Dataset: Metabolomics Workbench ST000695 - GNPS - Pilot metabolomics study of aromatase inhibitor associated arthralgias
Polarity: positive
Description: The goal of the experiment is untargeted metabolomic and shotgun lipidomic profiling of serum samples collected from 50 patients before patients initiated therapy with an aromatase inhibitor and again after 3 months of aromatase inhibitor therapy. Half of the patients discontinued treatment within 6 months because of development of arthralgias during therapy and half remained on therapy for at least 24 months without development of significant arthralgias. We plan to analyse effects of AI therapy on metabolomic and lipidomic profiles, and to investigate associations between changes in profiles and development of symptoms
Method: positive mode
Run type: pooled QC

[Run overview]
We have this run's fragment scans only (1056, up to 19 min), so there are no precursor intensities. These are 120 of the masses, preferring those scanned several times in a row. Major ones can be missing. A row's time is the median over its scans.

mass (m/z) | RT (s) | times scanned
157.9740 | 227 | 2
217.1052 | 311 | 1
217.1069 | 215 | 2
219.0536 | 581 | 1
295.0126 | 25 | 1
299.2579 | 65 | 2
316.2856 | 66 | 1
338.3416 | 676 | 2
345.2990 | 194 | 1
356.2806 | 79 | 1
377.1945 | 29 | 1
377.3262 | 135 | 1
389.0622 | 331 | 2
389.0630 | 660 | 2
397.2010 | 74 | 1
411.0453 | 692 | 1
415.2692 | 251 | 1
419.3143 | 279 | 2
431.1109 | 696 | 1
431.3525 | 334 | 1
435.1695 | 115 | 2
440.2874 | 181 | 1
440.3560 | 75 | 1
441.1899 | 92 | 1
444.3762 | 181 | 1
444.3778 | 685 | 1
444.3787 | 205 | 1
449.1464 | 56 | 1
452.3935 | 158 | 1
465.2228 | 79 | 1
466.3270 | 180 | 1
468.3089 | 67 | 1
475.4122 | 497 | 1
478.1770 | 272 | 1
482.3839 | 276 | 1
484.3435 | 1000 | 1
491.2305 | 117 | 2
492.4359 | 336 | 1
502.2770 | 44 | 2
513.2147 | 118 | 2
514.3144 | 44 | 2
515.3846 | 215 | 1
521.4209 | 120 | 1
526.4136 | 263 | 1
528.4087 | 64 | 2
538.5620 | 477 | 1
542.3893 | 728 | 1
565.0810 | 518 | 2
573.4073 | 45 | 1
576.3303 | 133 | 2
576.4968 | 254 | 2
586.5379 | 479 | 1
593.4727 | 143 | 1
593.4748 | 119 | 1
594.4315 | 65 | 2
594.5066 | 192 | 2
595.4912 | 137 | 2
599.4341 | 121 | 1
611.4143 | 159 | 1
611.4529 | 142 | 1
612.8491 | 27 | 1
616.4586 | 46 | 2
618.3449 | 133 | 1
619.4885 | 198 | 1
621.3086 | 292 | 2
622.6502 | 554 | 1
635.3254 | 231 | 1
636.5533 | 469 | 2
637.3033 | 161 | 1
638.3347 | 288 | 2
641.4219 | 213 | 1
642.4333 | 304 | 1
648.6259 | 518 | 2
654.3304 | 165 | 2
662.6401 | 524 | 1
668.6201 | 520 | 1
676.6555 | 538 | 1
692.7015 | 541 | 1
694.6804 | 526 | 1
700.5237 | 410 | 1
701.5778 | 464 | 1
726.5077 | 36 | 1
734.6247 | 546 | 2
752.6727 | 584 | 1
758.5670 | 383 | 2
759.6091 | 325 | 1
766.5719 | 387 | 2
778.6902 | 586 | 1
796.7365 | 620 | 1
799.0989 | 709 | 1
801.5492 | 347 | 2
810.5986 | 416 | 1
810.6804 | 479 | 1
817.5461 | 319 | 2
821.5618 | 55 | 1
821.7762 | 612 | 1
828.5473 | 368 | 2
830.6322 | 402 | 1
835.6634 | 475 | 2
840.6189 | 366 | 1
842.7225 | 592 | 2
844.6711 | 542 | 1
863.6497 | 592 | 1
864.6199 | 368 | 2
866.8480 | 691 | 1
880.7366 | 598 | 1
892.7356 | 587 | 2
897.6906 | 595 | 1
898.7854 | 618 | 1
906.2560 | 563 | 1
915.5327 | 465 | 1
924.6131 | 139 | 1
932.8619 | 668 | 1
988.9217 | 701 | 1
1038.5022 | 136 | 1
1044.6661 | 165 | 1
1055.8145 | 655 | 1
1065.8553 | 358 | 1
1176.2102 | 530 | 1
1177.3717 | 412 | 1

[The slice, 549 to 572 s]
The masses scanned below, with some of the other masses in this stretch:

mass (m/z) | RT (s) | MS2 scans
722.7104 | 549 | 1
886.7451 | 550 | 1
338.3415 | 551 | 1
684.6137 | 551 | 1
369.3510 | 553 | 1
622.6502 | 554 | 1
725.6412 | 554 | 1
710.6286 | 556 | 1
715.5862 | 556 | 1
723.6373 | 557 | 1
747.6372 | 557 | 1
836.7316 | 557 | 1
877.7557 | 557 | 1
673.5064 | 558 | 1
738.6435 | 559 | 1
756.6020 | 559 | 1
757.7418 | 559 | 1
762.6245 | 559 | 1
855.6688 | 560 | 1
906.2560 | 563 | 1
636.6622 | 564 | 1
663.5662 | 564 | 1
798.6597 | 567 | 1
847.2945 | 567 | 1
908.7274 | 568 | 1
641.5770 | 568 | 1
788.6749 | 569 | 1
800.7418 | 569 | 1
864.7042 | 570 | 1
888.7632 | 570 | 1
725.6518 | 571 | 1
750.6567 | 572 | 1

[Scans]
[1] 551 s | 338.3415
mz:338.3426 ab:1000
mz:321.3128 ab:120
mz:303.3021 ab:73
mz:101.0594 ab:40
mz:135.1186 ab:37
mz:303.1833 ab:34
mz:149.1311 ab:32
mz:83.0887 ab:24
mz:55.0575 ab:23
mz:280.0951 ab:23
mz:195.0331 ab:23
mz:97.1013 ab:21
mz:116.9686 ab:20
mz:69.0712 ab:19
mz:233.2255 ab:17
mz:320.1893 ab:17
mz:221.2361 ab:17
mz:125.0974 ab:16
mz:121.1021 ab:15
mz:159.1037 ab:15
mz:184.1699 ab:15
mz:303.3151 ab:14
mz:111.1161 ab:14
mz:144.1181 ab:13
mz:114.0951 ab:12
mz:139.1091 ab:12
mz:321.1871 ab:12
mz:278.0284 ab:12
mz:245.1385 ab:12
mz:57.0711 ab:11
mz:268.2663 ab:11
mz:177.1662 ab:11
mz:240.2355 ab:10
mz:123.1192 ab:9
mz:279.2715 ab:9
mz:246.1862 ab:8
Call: Probably FA 22:1 amide, C22H43NO, as [M+H]+.

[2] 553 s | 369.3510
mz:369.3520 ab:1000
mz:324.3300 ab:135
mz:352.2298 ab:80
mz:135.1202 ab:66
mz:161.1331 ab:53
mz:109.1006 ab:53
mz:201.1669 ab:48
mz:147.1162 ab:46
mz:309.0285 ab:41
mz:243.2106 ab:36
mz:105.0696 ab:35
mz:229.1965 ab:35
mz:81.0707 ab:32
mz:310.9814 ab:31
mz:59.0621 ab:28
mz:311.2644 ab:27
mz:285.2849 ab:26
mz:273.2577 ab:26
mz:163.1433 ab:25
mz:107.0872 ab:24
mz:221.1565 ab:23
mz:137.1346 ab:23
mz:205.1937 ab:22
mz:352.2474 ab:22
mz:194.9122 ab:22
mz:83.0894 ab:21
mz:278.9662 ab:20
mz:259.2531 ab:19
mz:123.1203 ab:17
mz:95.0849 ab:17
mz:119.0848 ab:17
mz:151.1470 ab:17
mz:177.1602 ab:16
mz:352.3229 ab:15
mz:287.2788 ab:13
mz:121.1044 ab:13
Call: Best ion formula, uncertain: C27H45+.

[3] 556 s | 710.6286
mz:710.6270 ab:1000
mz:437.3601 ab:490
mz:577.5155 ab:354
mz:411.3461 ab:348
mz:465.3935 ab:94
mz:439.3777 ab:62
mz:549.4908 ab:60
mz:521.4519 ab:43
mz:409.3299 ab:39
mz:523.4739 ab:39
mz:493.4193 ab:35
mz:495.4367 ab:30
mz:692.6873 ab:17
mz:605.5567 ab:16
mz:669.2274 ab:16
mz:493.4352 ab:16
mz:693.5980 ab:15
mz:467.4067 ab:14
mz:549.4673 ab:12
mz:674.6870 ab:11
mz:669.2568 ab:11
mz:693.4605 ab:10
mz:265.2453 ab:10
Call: Level 3: TG 40:1 | C43H80O6 | [M+NH4]+.
Annotated peaks:
- 409.3299: C25H45O4+
- 411.3461: C25H47O4+
- 437.3601: C27H49O4+
- 439.3777: C27H51O4+
- 465.3935: C29H53O4+
- 495.4367: C31H59O4+
- 521.4519: C33H61O4+
- 523.4739: C33H63O4+
- 549.4908: C35H65O4+
- 577.5155: C37H69O4+
- 710.6270: C43H84NO6+ (precursor)

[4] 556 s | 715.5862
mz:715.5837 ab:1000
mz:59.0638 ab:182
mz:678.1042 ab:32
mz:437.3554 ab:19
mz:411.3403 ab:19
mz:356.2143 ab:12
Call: Appears at about the same time as scan 3, and the two masses fit one molecule, C43H80O6, as [M+NH4]+ there and [M+Na]+ here. That would make the ion C43H80NaO6+.

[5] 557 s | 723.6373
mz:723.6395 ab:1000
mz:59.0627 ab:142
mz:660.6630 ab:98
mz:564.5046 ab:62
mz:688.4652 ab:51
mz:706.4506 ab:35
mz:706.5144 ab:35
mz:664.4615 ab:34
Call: Best ion formula, uncertain: C47H83N2O3+. This ion alone may not settle the call.

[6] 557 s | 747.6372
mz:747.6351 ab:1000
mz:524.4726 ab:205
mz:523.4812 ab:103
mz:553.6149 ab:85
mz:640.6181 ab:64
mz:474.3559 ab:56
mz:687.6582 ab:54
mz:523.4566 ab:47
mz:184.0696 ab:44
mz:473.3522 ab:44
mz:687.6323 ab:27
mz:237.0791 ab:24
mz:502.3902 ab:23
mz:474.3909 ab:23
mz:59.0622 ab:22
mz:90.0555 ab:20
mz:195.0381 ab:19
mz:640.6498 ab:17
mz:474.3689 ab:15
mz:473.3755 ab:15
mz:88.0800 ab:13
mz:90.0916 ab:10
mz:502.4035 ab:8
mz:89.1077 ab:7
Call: Probably SM 37:0;O2, C42H87N2O6P, as [M+H]+. This scan alone may not settle the call.
Annotated peaks:
- 90.0555: C3H8NO2+
- 90.0916: C4H12NO+
- 473.3755: C27H54O4P+
- 474.3689: C26H53NO4P+
- 523.4566: C28H64N2O4P+
- 523.4812: C32H63N2O3+
- 747.6351: C42H88N2O6P+ (precursor)

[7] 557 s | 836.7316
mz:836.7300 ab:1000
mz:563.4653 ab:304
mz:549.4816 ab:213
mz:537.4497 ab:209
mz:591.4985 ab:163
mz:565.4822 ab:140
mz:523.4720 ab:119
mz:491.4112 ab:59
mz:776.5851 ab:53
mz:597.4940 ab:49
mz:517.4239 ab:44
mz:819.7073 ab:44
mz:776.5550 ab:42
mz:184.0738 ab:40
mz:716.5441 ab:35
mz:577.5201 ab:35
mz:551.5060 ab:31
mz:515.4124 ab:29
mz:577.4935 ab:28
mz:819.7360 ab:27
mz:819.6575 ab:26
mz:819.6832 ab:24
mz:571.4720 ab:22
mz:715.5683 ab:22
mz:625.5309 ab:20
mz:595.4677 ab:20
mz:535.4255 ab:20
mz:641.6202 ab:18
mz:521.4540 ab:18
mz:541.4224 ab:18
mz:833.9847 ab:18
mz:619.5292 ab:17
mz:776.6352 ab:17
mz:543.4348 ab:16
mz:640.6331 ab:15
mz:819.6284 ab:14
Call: C51H98NO7+; most likely C51H94O7 as [M+NH4]+. No structure assigned. Likely class: Glycerolipids.
Annotated peaks:
- 491.4112: C31H55O4+
- 521.4540: C33H61O4+
- 523.4720: C33H63O4+
- 537.4497: C33H61O5+
- 551.5060: C35H67O4+
- 563.4653: C35H63O5+
- 565.4822: C35H65O5+
- 577.5201: C37H69O4+
- 591.4985: C37H67O5+
- 619.5292: C39H71O5+
- 641.6202: C44H81O2+
- 819.7073: C51H95O7+
- 836.7300: C51H98NO7+ (precursor)

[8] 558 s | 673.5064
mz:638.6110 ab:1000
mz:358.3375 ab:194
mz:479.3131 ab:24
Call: Likely inorganic or metal-containing ion. This scan alone may not settle the call.

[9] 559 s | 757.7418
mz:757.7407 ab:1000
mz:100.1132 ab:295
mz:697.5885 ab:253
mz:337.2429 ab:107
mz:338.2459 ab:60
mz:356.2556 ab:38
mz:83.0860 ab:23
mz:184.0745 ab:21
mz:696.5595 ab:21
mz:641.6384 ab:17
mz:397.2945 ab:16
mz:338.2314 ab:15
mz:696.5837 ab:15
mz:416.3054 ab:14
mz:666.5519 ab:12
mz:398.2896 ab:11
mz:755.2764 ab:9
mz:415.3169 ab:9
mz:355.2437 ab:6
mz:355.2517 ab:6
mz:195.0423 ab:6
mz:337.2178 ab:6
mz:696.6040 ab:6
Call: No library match. No confident formula. By mass alone: 100.1132 C6H14N+, 83.0860 C6H11+.

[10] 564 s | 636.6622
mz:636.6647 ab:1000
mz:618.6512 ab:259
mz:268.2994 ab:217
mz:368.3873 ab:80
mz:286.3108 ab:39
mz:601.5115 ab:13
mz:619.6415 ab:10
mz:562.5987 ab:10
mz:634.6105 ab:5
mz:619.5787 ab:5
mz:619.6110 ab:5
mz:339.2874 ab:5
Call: Tentatively N-[(2S,3R)-3-hydroxyoctadecan-2-yl]tetracosanamide, CCCCCCCCCCCCCCCCCCCCCCCC(=O)NC(C)C(O)CCCCCCCCCCCCCCC or a related isomer (C42H85NO2, [M+H]+).
Annotated peaks:
- 268.2994: C18H38N+
- 286.3108: C18H40NO+
- 368.3873: C24H50NO+
- 618.6512: C42H84NO+
- 636.6647: C42H86NO2+ (precursor)

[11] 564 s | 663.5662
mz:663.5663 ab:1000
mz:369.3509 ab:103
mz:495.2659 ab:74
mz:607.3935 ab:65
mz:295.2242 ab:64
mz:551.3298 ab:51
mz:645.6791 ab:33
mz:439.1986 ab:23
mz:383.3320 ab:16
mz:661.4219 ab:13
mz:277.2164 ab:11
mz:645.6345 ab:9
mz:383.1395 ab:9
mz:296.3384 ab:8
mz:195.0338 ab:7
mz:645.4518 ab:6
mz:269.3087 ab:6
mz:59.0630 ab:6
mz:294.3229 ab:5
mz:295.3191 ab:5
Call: C45H75O3+; most likely C45H74O3 as [M+H]+. No structure assigned.

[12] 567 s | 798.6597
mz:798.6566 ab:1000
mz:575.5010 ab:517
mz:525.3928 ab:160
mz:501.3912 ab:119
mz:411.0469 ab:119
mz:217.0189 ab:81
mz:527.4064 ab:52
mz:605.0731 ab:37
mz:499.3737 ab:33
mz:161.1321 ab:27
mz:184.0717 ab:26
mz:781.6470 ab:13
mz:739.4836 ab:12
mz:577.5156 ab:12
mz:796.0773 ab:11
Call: Best ion formula, uncertain: C50H88NO6+.
Annotated peaks:
- 161.1321: C12H17+
- 499.3737: C32H51O4+
- 501.3912: C32H53O4+
- 525.3928: C34H53O4+
- 527.4064: C34H55O4+
- 575.5010: C37H67O4+
- 798.6566: C50H88NO6+ (precursor)

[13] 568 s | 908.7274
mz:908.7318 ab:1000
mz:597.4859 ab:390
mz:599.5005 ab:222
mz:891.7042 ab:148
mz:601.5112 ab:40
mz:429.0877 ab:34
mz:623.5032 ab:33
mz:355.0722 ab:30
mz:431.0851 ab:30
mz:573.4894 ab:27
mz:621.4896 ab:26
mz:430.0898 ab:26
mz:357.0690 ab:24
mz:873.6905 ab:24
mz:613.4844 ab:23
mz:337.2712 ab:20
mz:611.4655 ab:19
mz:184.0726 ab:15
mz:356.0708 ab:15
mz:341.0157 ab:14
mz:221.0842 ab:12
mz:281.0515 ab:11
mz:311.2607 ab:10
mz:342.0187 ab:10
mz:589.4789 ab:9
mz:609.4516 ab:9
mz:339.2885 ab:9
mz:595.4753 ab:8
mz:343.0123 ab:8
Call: C57H98NO7+; most likely C57H94O7 as [M+NH4]+. No structure assigned. Likely class: Glycerolipids.
Annotated peaks:
- 337.2712: C21H37O3+
- 573.4894: C37H65O4+
- 597.4859: C39H65O4+
- 599.5005: C39H67O4+
- 611.4655: C39H63O5+
- 613.4844: C39H65O5+
- 621.4896: C41H65O4+
- 623.5032: C41H67O4+
- 873.6905: C57H93O6+
- 891.7042: C57H95O7+
- 908.7318: C57H98NO7+ (precursor)

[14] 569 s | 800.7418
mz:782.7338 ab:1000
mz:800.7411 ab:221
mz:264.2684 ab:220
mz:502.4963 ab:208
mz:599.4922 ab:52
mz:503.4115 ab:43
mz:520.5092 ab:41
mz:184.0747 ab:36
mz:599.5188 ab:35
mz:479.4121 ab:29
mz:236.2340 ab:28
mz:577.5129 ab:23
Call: C52H98NO4+; most likely C52H97NO4 as [M+H]+. No structure assigned.
Annotated peaks:
- 264.2684: C18H34N+
- 502.4963: C34H64NO+
- 503.4115: C32H55O4+
- 520.5092: C34H66NO2+
- 782.7338: C52H96NO3+
- 800.7411: C52H98NO4+ (precursor)
Chance of each structure for C52H97NO4 [M+H]+:
- CCCCCC=CCC=CCCCCCCCC(=O)OCC(NC(=O)CCCCCCCCCCCCCCC)C(O)C=CCCCCCCCCCCCCC (in silico) (0.18)
- not listed (0.82)

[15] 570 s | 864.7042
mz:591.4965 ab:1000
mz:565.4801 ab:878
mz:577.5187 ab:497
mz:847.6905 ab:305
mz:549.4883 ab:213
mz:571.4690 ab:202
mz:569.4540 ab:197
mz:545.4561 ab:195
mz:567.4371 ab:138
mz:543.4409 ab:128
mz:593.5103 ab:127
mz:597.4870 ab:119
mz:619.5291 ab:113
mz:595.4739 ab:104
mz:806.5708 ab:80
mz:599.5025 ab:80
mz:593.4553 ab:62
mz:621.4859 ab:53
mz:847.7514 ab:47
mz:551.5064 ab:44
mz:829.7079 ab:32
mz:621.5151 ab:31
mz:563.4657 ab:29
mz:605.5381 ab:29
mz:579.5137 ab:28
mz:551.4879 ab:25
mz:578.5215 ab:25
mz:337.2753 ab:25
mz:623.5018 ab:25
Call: Best ion formula, uncertain: C55H94NO6+.
Annotated peaks:
- 543.4409: C35H59O4+
- 545.4561: C35H61O4+
- 549.4883: C35H65O4+
- 565.4801: C35H65O5+
- 567.4371: C37H59O4+
- 569.4540: C37H61O4+
- 571.4690: C37H63O4+
- 577.5187: C37H69O4+
- 591.4965: C37H67O5+
- 593.4553: C39H61O4+
- 593.5103: C37H69O5+
- 595.4739: C39H63O4+
- 597.4870: C39H65O4+
- 599.5025: C39H67O4+
- 619.5291: C39H71O5+
- 621.4859: C41H65O4+

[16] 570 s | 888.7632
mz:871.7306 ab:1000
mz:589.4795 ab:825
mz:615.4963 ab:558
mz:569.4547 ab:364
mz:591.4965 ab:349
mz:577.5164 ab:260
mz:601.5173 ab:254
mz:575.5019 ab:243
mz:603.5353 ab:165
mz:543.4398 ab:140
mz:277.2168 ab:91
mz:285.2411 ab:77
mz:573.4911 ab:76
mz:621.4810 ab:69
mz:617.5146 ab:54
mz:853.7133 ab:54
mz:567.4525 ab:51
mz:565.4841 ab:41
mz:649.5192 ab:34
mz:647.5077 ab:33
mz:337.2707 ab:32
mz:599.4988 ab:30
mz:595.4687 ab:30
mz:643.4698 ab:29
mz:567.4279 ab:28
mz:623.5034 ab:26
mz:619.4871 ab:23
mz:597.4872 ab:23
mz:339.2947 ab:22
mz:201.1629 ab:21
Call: C55H102NO7+; most likely C55H98O7 as [M+NH4]+. No structure assigned. Likely class: Glycerolipids.
Annotated peaks:
- 277.2168: C18H29O2+
- 285.2411: C17H33O3+
- 543.4398: C35H59O4+
- 565.4841: C35H65O5+
- 573.4911: C37H65O4+
- 575.5019: C37H67O4+
- 577.5164: C37H69O4+
- 589.4795: C37H65O5+
- 591.4965: C37H67O5+
- 601.5173: C39H69O4+
- 603.5353: C39H71O4+
- 615.4963: C39H67O5+
- 617.5146: C39H69O5+
- 871.7306: C55H99O7+

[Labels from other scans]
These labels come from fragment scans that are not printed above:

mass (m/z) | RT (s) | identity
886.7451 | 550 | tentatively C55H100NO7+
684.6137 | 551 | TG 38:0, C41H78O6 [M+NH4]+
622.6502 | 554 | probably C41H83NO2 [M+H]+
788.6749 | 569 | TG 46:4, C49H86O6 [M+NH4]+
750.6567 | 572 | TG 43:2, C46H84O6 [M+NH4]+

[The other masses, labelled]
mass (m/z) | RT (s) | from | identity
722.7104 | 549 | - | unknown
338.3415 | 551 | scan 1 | likely FA 22:1 amide, C22H43NO [M+H]+, usually a lab contaminant
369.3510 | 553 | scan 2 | tentatively C27H45+
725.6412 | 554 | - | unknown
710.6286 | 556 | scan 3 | TG 40:1, C43H80O6 [M+NH4]+
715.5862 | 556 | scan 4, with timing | probably [M+Na]+ of the molecule that gives 710.6286 (TG 40:1)
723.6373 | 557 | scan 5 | tentatively C47H83N2O3+
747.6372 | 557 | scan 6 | likely SM 37:0;O2, C42H87N2O6P [M+H]+
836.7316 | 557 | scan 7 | probably C51H94O7 [M+NH4]+
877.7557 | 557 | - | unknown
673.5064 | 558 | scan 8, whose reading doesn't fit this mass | unknown
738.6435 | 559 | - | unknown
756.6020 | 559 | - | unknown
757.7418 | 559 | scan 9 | unknown
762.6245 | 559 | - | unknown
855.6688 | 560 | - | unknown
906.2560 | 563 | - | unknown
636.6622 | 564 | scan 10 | tentatively N-[(2S,3R)-3-hydroxyoctadecan-2-yl]tetracosanamide or an isomer, C42H85NO2 [M+H]+
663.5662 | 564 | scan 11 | probably C45H74O3 [M+H]+
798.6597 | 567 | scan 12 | tentatively C50H88NO6+
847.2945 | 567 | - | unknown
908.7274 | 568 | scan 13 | probably C57H94O7 [M+NH4]+
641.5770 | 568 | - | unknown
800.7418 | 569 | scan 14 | probably C52H97NO4 [M+H]+
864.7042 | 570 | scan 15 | tentatively C55H94NO6+
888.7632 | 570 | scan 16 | probably C55H98O7 [M+NH4]+
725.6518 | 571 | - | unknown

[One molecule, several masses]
- At 556 s, 2 masses probably come from one molecule, TG 40:1 (C43H80O6): 710.6286 [M+NH4]+ and 715.5862 [M+Na]+.